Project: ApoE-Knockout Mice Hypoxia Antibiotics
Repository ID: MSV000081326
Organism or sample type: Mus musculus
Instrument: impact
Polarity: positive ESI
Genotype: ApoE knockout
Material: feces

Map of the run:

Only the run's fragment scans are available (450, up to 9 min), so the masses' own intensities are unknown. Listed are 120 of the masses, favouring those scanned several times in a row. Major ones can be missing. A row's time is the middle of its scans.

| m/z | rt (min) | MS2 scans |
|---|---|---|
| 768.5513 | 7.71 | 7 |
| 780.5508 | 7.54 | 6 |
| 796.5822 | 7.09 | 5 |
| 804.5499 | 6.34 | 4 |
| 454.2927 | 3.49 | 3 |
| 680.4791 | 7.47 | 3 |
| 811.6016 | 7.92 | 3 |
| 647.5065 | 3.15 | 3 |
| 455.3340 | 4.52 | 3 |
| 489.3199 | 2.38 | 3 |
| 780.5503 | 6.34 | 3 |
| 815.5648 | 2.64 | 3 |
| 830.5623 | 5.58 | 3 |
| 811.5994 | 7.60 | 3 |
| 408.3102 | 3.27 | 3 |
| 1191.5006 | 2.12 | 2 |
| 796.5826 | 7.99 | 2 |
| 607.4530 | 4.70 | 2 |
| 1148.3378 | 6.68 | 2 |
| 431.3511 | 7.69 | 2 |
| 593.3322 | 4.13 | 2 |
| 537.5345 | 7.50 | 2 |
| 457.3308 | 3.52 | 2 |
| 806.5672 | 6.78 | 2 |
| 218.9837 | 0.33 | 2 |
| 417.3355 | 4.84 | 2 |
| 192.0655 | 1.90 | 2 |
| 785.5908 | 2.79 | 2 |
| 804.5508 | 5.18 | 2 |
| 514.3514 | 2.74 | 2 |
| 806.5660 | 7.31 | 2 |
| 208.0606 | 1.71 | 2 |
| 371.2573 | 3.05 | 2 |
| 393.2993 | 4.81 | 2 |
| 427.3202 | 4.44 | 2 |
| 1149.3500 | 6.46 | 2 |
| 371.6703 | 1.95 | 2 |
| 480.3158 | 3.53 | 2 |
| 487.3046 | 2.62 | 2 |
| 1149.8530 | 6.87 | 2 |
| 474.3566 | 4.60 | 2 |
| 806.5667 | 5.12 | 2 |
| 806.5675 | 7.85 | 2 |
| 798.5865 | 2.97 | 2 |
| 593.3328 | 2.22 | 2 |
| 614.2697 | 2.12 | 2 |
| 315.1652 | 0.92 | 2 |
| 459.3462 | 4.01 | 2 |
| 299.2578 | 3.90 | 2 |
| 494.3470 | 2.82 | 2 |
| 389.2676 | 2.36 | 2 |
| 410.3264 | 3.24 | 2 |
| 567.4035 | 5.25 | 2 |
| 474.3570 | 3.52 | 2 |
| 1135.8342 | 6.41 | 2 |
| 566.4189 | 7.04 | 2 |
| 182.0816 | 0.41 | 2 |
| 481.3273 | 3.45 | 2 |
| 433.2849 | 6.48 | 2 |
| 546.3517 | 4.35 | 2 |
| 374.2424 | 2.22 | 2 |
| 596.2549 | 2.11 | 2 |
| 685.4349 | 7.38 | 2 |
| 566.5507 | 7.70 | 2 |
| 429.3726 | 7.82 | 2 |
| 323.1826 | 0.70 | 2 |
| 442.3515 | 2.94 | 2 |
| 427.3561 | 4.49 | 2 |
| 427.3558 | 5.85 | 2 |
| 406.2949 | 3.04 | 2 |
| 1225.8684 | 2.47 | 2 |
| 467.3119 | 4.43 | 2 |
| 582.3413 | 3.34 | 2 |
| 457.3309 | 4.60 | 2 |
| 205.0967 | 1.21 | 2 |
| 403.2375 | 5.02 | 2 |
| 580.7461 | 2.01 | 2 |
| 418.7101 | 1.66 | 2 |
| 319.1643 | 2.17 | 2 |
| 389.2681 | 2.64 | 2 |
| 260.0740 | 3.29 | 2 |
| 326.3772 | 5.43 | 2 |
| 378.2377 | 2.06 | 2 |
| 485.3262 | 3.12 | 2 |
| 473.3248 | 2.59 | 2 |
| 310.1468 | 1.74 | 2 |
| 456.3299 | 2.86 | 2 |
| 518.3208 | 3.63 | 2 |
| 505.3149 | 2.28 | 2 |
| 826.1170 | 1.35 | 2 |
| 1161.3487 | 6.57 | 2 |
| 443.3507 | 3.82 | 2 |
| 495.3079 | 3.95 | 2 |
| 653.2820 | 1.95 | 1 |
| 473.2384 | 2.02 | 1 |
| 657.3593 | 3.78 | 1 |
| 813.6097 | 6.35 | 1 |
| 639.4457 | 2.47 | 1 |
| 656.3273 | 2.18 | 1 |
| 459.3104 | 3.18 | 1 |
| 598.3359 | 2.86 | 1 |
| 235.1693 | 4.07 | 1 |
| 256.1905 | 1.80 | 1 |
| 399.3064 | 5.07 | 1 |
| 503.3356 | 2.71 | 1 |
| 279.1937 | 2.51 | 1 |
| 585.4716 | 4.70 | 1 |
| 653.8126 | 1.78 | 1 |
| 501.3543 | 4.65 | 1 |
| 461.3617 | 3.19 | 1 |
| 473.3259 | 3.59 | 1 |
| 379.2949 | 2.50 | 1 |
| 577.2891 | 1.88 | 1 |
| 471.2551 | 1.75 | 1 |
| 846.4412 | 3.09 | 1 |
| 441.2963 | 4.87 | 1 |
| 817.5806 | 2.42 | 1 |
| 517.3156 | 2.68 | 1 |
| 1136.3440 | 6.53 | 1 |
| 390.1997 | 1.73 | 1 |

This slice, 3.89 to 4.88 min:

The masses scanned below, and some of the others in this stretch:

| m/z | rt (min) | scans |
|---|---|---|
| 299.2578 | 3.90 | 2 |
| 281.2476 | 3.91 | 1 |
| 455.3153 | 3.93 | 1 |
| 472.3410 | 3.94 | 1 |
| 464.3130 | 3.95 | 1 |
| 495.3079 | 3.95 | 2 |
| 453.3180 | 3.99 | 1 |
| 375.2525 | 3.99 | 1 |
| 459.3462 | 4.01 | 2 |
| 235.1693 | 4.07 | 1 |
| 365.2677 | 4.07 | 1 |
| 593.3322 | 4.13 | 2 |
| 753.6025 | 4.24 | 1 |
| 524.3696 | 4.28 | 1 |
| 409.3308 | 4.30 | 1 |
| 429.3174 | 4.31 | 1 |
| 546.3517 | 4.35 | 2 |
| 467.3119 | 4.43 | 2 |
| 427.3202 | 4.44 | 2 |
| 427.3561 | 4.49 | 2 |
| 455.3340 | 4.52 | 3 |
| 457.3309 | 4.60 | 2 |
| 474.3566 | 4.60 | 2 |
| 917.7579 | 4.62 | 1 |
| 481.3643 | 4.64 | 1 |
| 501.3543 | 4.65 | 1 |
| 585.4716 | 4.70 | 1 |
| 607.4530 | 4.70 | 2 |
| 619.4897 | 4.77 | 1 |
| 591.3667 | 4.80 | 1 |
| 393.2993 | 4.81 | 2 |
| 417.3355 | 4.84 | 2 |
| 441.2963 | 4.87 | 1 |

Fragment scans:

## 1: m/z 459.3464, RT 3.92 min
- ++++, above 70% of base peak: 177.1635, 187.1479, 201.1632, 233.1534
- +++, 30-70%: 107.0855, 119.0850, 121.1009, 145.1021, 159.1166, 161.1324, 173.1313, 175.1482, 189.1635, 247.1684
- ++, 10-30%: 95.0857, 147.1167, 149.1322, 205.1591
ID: Ion C29H47O4+, likely [M+H]+ of C29H46O4; structure open. Estimated probability 0.99.
Annotated peaks:
m/z 95.0857 C7H11+
m/z 107.0855 C8H11+
m/z 119.0850 C9H11+
m/z 121.1009 C9H13+
m/z 147.1167 C11H15+
m/z 149.1322 C11H17+
m/z 159.1166 C12H15+
m/z 161.1324 C12H17+
m/z 173.1313 C13H17+
m/z 175.1482 C13H19+
m/z 177.1635 C13H21+
m/z 187.1479 C14H19+
m/z 189.1635 C14H21+
m/z 201.1632 C15H21+
m/z 205.1591 C14H21O+
m/z 233.1534 C15H21O2+
m/z 247.1684 C16H23O2+

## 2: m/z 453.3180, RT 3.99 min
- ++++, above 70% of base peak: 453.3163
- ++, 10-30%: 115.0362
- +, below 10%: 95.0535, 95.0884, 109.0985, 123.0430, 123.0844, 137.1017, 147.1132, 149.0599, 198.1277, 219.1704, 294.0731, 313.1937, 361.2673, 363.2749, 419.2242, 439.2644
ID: Tentatively Sorbitan stearate, CCCCCCCCCCCCCCCCCC(=O)OCC(O)C1OCC(O)C1O or a related isomer (C24H46O6, [M+Na]+). Estimated probability 0.56.
Annotated peaks:
m/z 115.0362 C3H8NaO3+
m/z 123.0430 C7H7O2+
m/z 149.0599 C9H9O2+
m/z 219.1704 C13H24NaO+
m/z 363.2749 C19H39O6+ (C5H7Na lost)
m/z 453.3163 precursor

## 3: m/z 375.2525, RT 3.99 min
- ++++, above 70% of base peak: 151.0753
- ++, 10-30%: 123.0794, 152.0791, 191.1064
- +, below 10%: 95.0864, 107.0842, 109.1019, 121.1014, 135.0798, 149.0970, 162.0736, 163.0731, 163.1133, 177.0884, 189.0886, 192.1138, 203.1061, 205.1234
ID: [M+H]+ of C23H34O4; best candidate, uncertain: CC(=CCCC1(C)CCc2cc(O)c(C)c(C)c2O1)CCCC(C)C(=O)O. Estimated probability 0.57.
Annotated peaks:
m/z 121.1014 C9H13+
m/z 123.0794 C8H11O+
m/z 151.0753 C9H11O2+
m/z 191.1064 C12H15O2+
m/z 203.1061 C13H15O2+
Ranked candidates for C23H34O4 [M+H]+:
CC(=CCCC1(C)CCc2cc(O)c(C)c(C)c2O1)CCCC(C)C(=O)O: 57%
not listed: 43%

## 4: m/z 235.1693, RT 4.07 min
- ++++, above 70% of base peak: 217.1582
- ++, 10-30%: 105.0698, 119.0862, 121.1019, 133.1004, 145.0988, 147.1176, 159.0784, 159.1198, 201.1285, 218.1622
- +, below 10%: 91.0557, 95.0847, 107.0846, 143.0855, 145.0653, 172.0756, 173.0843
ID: Ion C15H23O2+, likely [M+H]+ of C15H22O2; structure open. Estimated probability 0.72.
Annotated peaks:
m/z 95.0847 C7H11+
m/z 105.0698 C8H9+
m/z 107.0846 C8H11+
m/z 119.0862 C9H11+
m/z 121.1019 C9H13+
m/z 133.1004 C10H13+
m/z 147.1176 C11H15+ (C4H8O2 lost)
m/z 217.1582 C15H21O+ (H2O lost)

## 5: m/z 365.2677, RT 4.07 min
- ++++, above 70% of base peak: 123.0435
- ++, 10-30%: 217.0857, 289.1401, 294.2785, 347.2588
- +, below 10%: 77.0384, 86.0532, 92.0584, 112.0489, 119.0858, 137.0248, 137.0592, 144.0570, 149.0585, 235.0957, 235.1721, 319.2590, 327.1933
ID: Composition C22H37O4+; not identified further. Estimated probability 0.97.
Annotated peaks:
m/z 77.0384 C6H5+
m/z 119.0858 C9H11+
m/z 123.0435 C7H7O2+
m/z 137.0592 C8H9O2+
m/z 149.0585 C9H9O2+
m/z 347.2588 C22H35O3+ (H2O lost)

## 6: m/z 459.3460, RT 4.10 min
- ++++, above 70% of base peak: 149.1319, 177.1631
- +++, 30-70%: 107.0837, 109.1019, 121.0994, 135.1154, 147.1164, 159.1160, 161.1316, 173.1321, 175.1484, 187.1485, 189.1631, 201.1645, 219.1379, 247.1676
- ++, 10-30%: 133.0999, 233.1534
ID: Ion C29H47O4+, likely [M+H]+ of C29H46O4; structure open. Estimated probability 0.91. Class: Prenol lipids.
Annotated peaks:
m/z 109.1019 C8H13+
m/z 147.1164 C11H15+
m/z 149.1319 C11H17+
m/z 159.1160 C12H15+
m/z 161.1316 C12H17+
m/z 173.1321 C13H17+
m/z 175.1484 C13H19+
m/z 177.1631 C13H21+
m/z 187.1485 C14H19+
m/z 189.1631 C14H21+
m/z 201.1645 C15H21+
m/z 219.1379 C14H19O2+
m/z 233.1534 C15H21O2+
m/z 247.1676 C16H23O2+

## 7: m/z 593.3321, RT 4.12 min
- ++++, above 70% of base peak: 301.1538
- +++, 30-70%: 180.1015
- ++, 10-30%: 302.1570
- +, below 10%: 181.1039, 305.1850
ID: Composition C33H45N4O6+; not identified further. Estimated probability 1.00. Class: Tetrapyrroles and derivatives.
Annotated peaks:
m/z 180.1015 C10H14NO2+
m/z 301.1538 C17H21N2O3+

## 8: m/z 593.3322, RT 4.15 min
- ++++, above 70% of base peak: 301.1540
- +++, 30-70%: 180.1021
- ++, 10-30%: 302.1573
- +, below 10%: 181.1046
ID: Composition C33H45N4O6+; not identified further. Estimated probability 1.00.
Annotated peaks:
m/z 180.1021 C10H14NO2+
m/z 301.1540 C17H21N2O3+

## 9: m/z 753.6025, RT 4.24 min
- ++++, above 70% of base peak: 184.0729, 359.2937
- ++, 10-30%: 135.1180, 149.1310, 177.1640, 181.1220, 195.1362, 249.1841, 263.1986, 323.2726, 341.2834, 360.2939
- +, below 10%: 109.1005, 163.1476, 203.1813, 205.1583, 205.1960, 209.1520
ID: [2M+H]+ of C24H40O3. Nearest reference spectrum Lithocholic acid, CC(CCC(=O)O)C1CCC2C3CCC4CC(O)CCC4(C)C3CCC12C; the fit is partial, so an isomer is as likely.
Annotated peaks:
m/z 109.1005 C8H13+
m/z 163.1476 C12H19+
m/z 177.1640 C13H21+
m/z 181.1220 C11H17O2+
m/z 205.1583 C14H21O+
m/z 205.1960 C15H25+
m/z 209.1520 C13H21O2+
m/z 249.1841 C16H25O2+
m/z 263.1986 C17H27O2+
m/z 323.2726 C24H35+
m/z 341.2834 C24H37O+
m/z 359.2937 C24H39O2+

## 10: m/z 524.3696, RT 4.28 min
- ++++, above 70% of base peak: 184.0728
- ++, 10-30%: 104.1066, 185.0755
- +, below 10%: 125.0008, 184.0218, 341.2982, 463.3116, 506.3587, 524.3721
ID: Lipid: LPC 18:0 (C26H54NO7P, [M+H]+). The spectrum gives chain length, not branching or attachment site.
Annotated peaks:
m/z 104.1066 C5H14NO+
m/z 184.0728 C5H15NO4P+
m/z 506.3587 C26H53NO6P+ (H2O lost)
m/z 524.3721 precursor

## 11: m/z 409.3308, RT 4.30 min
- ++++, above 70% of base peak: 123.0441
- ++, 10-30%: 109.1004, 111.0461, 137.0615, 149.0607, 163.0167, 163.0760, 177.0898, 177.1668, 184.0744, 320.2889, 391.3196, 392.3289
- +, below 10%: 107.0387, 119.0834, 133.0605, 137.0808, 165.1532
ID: Composition C25H45O4+; not identified further. Estimated probability 0.93.
Annotated peaks:
m/z 109.1004 C8H13+
m/z 123.0441 C7H7O2+
m/z 137.0808 C5H13O4+
m/z 163.0760 C10H11O2+
m/z 177.0898 C11H13O2+
m/z 391.3196 C25H43O3+ (H2O lost)
m/z 392.3289 C25H44O3+•

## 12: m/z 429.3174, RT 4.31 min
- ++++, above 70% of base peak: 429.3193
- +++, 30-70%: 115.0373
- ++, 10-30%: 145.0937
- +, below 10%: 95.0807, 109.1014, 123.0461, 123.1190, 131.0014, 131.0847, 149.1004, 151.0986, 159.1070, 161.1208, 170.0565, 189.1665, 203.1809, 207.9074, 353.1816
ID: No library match. Formula: undetermined. By mass alone: 131.0847 C10H11+, 109.1014 C8H13+.

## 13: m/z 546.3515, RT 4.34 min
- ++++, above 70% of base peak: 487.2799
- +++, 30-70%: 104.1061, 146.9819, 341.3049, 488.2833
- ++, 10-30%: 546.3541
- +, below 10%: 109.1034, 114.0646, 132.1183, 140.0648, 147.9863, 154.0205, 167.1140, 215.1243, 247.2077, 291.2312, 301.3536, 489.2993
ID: Appears at about the same time as scan 10, and the two masses fit one molecule, C26H54NO7P, as [M+H]+ there and [M+Na]+ here. C26H54NO7P, [M+Na]+: LPC 18:0 or an isomer (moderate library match). The spectrum gives chain length, not branching or attachment site.
Annotated peaks:
m/z 104.1061 C5H14NO+
m/z 146.9819 C2H5NaO4P+
m/z 341.3049 C21H41O3+
m/z 487.2799 C23H45NaO7P+ (C3H9N lost)
m/z 546.3541 precursor

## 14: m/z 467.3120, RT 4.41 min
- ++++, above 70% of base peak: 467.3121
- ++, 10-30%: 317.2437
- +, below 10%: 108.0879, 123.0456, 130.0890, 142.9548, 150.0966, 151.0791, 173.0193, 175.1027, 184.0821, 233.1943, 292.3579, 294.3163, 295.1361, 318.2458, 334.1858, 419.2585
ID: Ion formula probably C28H44NaO4+. Another ion of the same compound would help confirm this.

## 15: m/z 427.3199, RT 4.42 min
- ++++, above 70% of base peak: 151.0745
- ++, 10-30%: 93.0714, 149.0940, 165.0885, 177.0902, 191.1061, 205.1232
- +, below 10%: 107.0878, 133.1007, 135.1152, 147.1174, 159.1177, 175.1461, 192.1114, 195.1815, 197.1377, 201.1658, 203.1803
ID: Ion formula probably C28H43O3+. Estimated probability 0.80.
Annotated peaks:
m/z 133.1007 C10H13+
m/z 147.1174 C11H15+
m/z 151.0745 C9H11O2+
m/z 177.0902 C11H13O2+
m/z 191.1061 C12H15O2+
m/z 203.1803 C15H23+
m/z 205.1232 C13H17O2+
Ranked candidates for C28H42O3 [M+H]+:
13'-Hydroxy-gamma-tocotrienol, CC(=CCCC(C)=CCCC(C)=CCCC1(C)CCc2cc(O)c(C)c(C)c2O1)CO: 15%
not listed: 85%

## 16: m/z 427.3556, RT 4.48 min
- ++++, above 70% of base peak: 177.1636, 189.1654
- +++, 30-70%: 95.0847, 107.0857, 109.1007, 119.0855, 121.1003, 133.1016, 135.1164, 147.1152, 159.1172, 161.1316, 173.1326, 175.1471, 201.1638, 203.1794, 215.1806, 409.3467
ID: Composition C29H47O2+; not identified further. Estimated probability 1.00.
Annotated peaks:
m/z 95.0847 C7H11+
m/z 107.0857 C8H11+
m/z 109.1007 C8H13+
m/z 119.0855 C9H11+
m/z 121.1003 C9H13+
m/z 133.1016 C10H13+
m/z 135.1164 C10H15+
m/z 159.1172 C12H15+
m/z 161.1316 C12H17+
m/z 173.1326 C13H17+
m/z 175.1471 C13H19+
m/z 177.1636 C13H21+
m/z 201.1638 C15H21+
m/z 203.1794 C15H23+
m/z 409.3467 C29H45O+ (H2O lost)

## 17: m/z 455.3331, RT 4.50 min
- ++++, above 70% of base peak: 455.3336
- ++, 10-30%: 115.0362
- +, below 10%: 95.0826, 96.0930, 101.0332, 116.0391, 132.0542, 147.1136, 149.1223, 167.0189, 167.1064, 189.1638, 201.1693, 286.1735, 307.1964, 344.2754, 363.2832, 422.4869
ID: Ion formula probably C24H48NaO6+. Estimated probability 0.80.
Annotated peaks:
m/z 115.0362 C3H8NaO3+
m/z 455.3336 precursor

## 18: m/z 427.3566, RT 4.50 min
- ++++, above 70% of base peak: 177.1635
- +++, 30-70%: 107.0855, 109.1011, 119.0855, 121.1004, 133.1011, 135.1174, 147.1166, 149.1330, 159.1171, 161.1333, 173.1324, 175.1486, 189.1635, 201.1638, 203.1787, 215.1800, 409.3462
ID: Composition C29H47O2+; not identified further. Estimated probability 1.00.
Annotated peaks:
m/z 107.0855 C8H11+
m/z 109.1011 C8H13+
m/z 119.0855 C9H11+
m/z 121.1004 C9H13+
m/z 133.1011 C10H13+
m/z 135.1174 C10H15+
m/z 147.1166 C11H15+
m/z 149.1330 C11H17+
m/z 159.1171 C12H15+
m/z 173.1324 C13H17+
m/z 175.1486 C13H19+
m/z 177.1635 C13H21+
m/z 189.1635 C14H21+
m/z 201.1638 C15H21+
m/z 203.1787 C15H23+
m/z 215.1800 C16H23+
m/z 409.3462 C29H45O+ (H2O lost)

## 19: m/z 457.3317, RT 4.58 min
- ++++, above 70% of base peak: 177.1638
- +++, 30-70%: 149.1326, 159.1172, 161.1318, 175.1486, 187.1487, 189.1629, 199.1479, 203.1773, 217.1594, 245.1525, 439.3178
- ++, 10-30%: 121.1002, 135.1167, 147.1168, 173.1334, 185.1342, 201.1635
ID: Ion C29H45O4+, likely [M+H]+ of C29H44O4; structure open. Estimated probability 0.80.
Annotated peaks:
m/z 121.1002 C9H13+
m/z 135.1167 C10H15+
m/z 147.1168 C11H15+
m/z 149.1326 C11H17+
m/z 159.1172 C12H15+
m/z 161.1318 C12H17+
m/z 175.1486 C13H19+
m/z 177.1638 C13H21+
m/z 187.1487 C14H19+
m/z 189.1629 C14H21+
m/z 199.1479 C15H19+
m/z 201.1635 C15H21+
m/z 217.1594 C15H21O+
m/z 245.1525 C16H21O2+
m/z 439.3178 C29H43O3+ (H2O lost)

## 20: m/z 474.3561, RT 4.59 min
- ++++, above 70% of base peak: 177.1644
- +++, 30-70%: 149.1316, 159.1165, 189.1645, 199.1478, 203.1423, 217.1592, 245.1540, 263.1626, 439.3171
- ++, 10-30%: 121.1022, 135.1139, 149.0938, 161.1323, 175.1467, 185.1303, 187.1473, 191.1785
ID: Comes out with scan 19, and together they fit one molecule, C29H44O4, as [M+H]+ there and [M+NH4]+ here. The ion is then C29H48NO4+.
Annotated peaks:
m/z 149.1316 C11H17+
m/z 159.1165 C12H15+
m/z 161.1323 C12H17+
m/z 177.1644 C13H21+
m/z 187.1473 C14H19+
m/z 189.1645 C14H21+
m/z 191.1785 C14H23+
m/z 199.1478 C15H19+
m/z 203.1423 C14H19O+
m/z 217.1592 C15H21O+
m/z 245.1540 C16H21O2+
m/z 263.1626 C16H23O3+
Ranked candidates for C29H44O4 [M+NH4]+:
CC(C)=CCCC1=C2C(CC3(C)C2CC(O)C2C4(C)CCC(O)C(C)C4CCC23C)OC1=O: 13%
CC12CCC(C(=O)O)CC1C1=CC(=O)C3C4(C)CCC(O)C(C)(C)C4CCC3(C)C1(C)CC2: 5%
not listed: 82%

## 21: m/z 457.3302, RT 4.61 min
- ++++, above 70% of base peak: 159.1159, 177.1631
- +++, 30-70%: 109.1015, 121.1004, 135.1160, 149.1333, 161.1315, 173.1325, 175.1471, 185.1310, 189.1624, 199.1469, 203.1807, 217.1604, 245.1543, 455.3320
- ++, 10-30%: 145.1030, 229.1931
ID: Ion C29H45O4+, likely [M+H]+ of C29H44O4; structure open. Estimated probability 0.79.
Annotated peaks:
m/z 109.1015 C8H13+
m/z 121.1004 C9H13+
m/z 135.1160 C10H15+
m/z 159.1159 C12H15+
m/z 161.1315 C12H17+
m/z 173.1325 C13H17+
m/z 175.1471 C13H19+
m/z 177.1631 C13H21+
m/z 189.1624 C14H21+
m/z 199.1469 C15H19+
m/z 245.1543 C16H21O2+

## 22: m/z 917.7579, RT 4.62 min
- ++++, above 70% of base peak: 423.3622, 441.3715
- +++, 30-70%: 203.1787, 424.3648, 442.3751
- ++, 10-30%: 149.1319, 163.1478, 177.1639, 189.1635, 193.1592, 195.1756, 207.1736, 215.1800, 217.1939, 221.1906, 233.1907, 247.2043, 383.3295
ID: Composition C60H101O6+; not identified further. Estimated probability 0.97. Class: Prenol lipids.
Annotated peaks:
m/z 149.1319 C11H17+
m/z 163.1478 C12H19+
m/z 177.1639 C13H21+
m/z 189.1635 C14H21+
m/z 193.1592 C13H21O+
m/z 203.1787 C15H23+
m/z 207.1736 C14H23O+
m/z 215.1800 C16H23+
m/z 217.1939 C16H25+
m/z 221.1906 C15H25O+
m/z 233.1907 C16H25O+
m/z 247.2043 C17H27O+
m/z 383.3295 C27H43O+
m/z 423.3622 C30H47O+
m/z 441.3715 C30H49O2+

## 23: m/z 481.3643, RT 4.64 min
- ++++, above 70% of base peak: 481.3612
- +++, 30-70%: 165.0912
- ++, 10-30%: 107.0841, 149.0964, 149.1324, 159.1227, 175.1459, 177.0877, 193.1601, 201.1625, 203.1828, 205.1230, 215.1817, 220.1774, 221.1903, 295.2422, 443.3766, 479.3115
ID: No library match. Formula: undetermined. By mass alone: 149.1324 C11H17+, 149.0964 C10H13O+.

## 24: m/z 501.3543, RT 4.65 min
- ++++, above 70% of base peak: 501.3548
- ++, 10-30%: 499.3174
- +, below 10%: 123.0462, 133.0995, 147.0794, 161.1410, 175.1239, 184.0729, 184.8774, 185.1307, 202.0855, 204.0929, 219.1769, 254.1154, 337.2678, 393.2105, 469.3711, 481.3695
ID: Composition C29H50NaO5+; not identified further. Another ion of the same compound would help confirm this.

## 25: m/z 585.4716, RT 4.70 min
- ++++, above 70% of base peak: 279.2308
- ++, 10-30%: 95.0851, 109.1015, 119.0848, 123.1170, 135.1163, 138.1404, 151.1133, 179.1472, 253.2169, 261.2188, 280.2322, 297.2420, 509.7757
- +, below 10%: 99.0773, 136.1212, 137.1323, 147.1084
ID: Ion formula probably C34H65O7+.
Annotated peaks:
m/z 95.0851 C7H11+
m/z 109.1015 C8H13+
m/z 119.0848 C9H11+
m/z 123.1170 C9H15+
m/z 135.1163 C10H15+
m/z 137.1323 C10H17+
m/z 253.2169 C16H29O2+
m/z 279.2308 C18H31O2+
m/z 297.2420 C18H33O3+

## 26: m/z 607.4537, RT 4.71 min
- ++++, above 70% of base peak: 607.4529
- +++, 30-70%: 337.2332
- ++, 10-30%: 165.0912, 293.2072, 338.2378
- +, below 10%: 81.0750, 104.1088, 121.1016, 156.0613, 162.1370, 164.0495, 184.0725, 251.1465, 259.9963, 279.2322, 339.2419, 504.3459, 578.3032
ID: Ion formula probably C34H64NaO7+. Estimated probability 0.61.
Annotated peaks:
m/z 121.1016 C9H13+
m/z 165.0912 C10H13O2+
m/z 279.2322 C18H31O2+
m/z 293.2072 C16H30NaO3+
m/z 337.2332 C18H34NaO4+
m/z 607.4529 precursor

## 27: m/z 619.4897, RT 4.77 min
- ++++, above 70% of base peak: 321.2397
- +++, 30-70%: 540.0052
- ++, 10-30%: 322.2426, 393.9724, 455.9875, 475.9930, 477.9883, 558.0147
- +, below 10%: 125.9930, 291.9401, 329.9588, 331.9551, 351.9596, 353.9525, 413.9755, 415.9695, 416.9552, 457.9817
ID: Composition C36H68NaO6+; not identified further. Some main peaks are unassigned, so the spectrum may be mixed.

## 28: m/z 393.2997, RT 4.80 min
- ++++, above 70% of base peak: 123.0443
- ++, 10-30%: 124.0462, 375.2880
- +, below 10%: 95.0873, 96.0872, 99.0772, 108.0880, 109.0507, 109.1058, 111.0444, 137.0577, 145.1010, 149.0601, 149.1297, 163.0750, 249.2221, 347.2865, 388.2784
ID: Ion C24H41O4+, likely [M+H]+ of C24H40O4; structure open. Estimated probability 0.91.
Annotated peaks:
m/z 111.0444 C6H7O2+
m/z 123.0443 C7H7O2+
m/z 145.1010 C11H13+
m/z 149.0601 C9H9O2+
m/z 163.0750 C10H11O2+
m/z 249.2221 C17H29O+
m/z 375.2880 C24H39O3+ (H2O lost)

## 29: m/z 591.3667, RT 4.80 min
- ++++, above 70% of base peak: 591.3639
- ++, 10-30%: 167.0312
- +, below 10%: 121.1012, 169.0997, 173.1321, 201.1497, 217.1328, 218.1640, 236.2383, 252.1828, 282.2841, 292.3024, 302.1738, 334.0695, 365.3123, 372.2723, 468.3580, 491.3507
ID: Ion formula probably C35H52NaO6+. Another ion of the same compound would help confirm this.

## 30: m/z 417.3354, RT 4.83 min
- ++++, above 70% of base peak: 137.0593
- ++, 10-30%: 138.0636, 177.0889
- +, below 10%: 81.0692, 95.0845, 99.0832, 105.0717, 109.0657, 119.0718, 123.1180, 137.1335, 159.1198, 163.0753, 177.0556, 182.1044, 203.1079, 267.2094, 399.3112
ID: Ion C27H45O3+, likely [M+H]+ of C27H44O3; structure open. Estimated probability 0.80.
Annotated peaks:
m/z 81.0692 C6H9+
m/z 95.0845 C7H11+
m/z 137.0593 C8H9O2+

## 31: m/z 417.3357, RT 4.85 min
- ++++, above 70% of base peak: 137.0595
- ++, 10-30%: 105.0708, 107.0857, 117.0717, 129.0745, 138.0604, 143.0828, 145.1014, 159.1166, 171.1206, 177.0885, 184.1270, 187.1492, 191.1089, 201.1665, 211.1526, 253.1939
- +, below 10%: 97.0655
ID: Composition C27H45O3+; not identified further.

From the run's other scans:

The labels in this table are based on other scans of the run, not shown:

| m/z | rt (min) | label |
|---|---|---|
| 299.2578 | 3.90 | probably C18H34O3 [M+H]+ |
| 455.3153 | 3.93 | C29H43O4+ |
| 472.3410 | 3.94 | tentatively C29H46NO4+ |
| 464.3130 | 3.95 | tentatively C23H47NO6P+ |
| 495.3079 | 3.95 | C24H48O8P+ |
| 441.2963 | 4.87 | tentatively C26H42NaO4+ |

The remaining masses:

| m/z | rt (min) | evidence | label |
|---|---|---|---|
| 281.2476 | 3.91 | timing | probably [M+H-H2O]+ of the molecule that gives 299.2578 (C18H34O3) |
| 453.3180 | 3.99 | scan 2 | tentatively Sorbitan stearate or an isomer, C24H46O6 [M+Na]+, usually a lab contaminant |
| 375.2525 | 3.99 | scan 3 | tentatively CC(=CCCC1(C)CCc2cc(O)c(C)c(C)c2O1)CCCC(C)C(=O)O, C23H34O4 [M+H]+ |
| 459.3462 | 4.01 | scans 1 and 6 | probably C29H46O4 [M+H]+ |
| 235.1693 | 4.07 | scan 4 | probably C15H22O2 [M+H]+ |
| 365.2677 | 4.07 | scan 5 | C22H37O4+ |
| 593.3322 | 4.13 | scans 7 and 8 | C33H45N4O6+ |
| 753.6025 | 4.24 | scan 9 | tentatively Lithocholic acid or an isomer, C24H40O3 [2M+H]+ |
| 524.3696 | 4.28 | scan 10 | LPC 18:0, C26H54NO7P [M+H]+ |
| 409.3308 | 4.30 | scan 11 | C25H45O4+ |
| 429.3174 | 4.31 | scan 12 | not assigned |
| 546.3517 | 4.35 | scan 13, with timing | probably [M+Na]+ of the molecule that gives 524.3696 (LPC 18:0) |
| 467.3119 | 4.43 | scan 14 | tentatively C28H44NaO4+ |
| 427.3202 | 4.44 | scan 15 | tentatively C28H43O3+ |
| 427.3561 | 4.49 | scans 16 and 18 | C29H47O2+ |
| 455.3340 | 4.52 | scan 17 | tentatively C24H48NaO6+ |
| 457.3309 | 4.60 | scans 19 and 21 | probably C29H44O4 [M+H]+ |
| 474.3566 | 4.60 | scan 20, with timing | probably [M+NH4]+ of the molecule that gives 457.3309 (C29H44O4) |
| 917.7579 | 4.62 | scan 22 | C60H101O6+ |
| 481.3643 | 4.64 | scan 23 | not assigned |
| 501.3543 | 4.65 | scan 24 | probably C29H50NaO5+ |
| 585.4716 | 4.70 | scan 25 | tentatively C34H65O7+ |
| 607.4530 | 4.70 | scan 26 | tentatively C34H64NaO7+ |
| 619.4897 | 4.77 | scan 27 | probably C36H68NaO6+ (the spectrum may be mixed) |
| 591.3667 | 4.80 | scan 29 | tentatively C35H52NaO6+ |
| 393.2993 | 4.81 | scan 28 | probably C24H40O4 [M+H]+ |
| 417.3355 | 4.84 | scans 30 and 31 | probably C27H44O3 [M+H]+ |

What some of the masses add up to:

- At 3.90 min, 2 masses probably come from one molecule, C18H34O3: 299.2578 [M+H]+ and 281.2476 [M+H-H2O]+.
- At 4.28 min, 2 masses probably come from one molecule, LPC 18:0 (C26H54NO7P): 524.3696 [M+H]+ and 546.3517 [M+Na]+.
- At 4.60 min, 2 masses probably come from one molecule, C29H44O4: 457.3309 [M+H]+ and 474.3566 [M+NH4]+.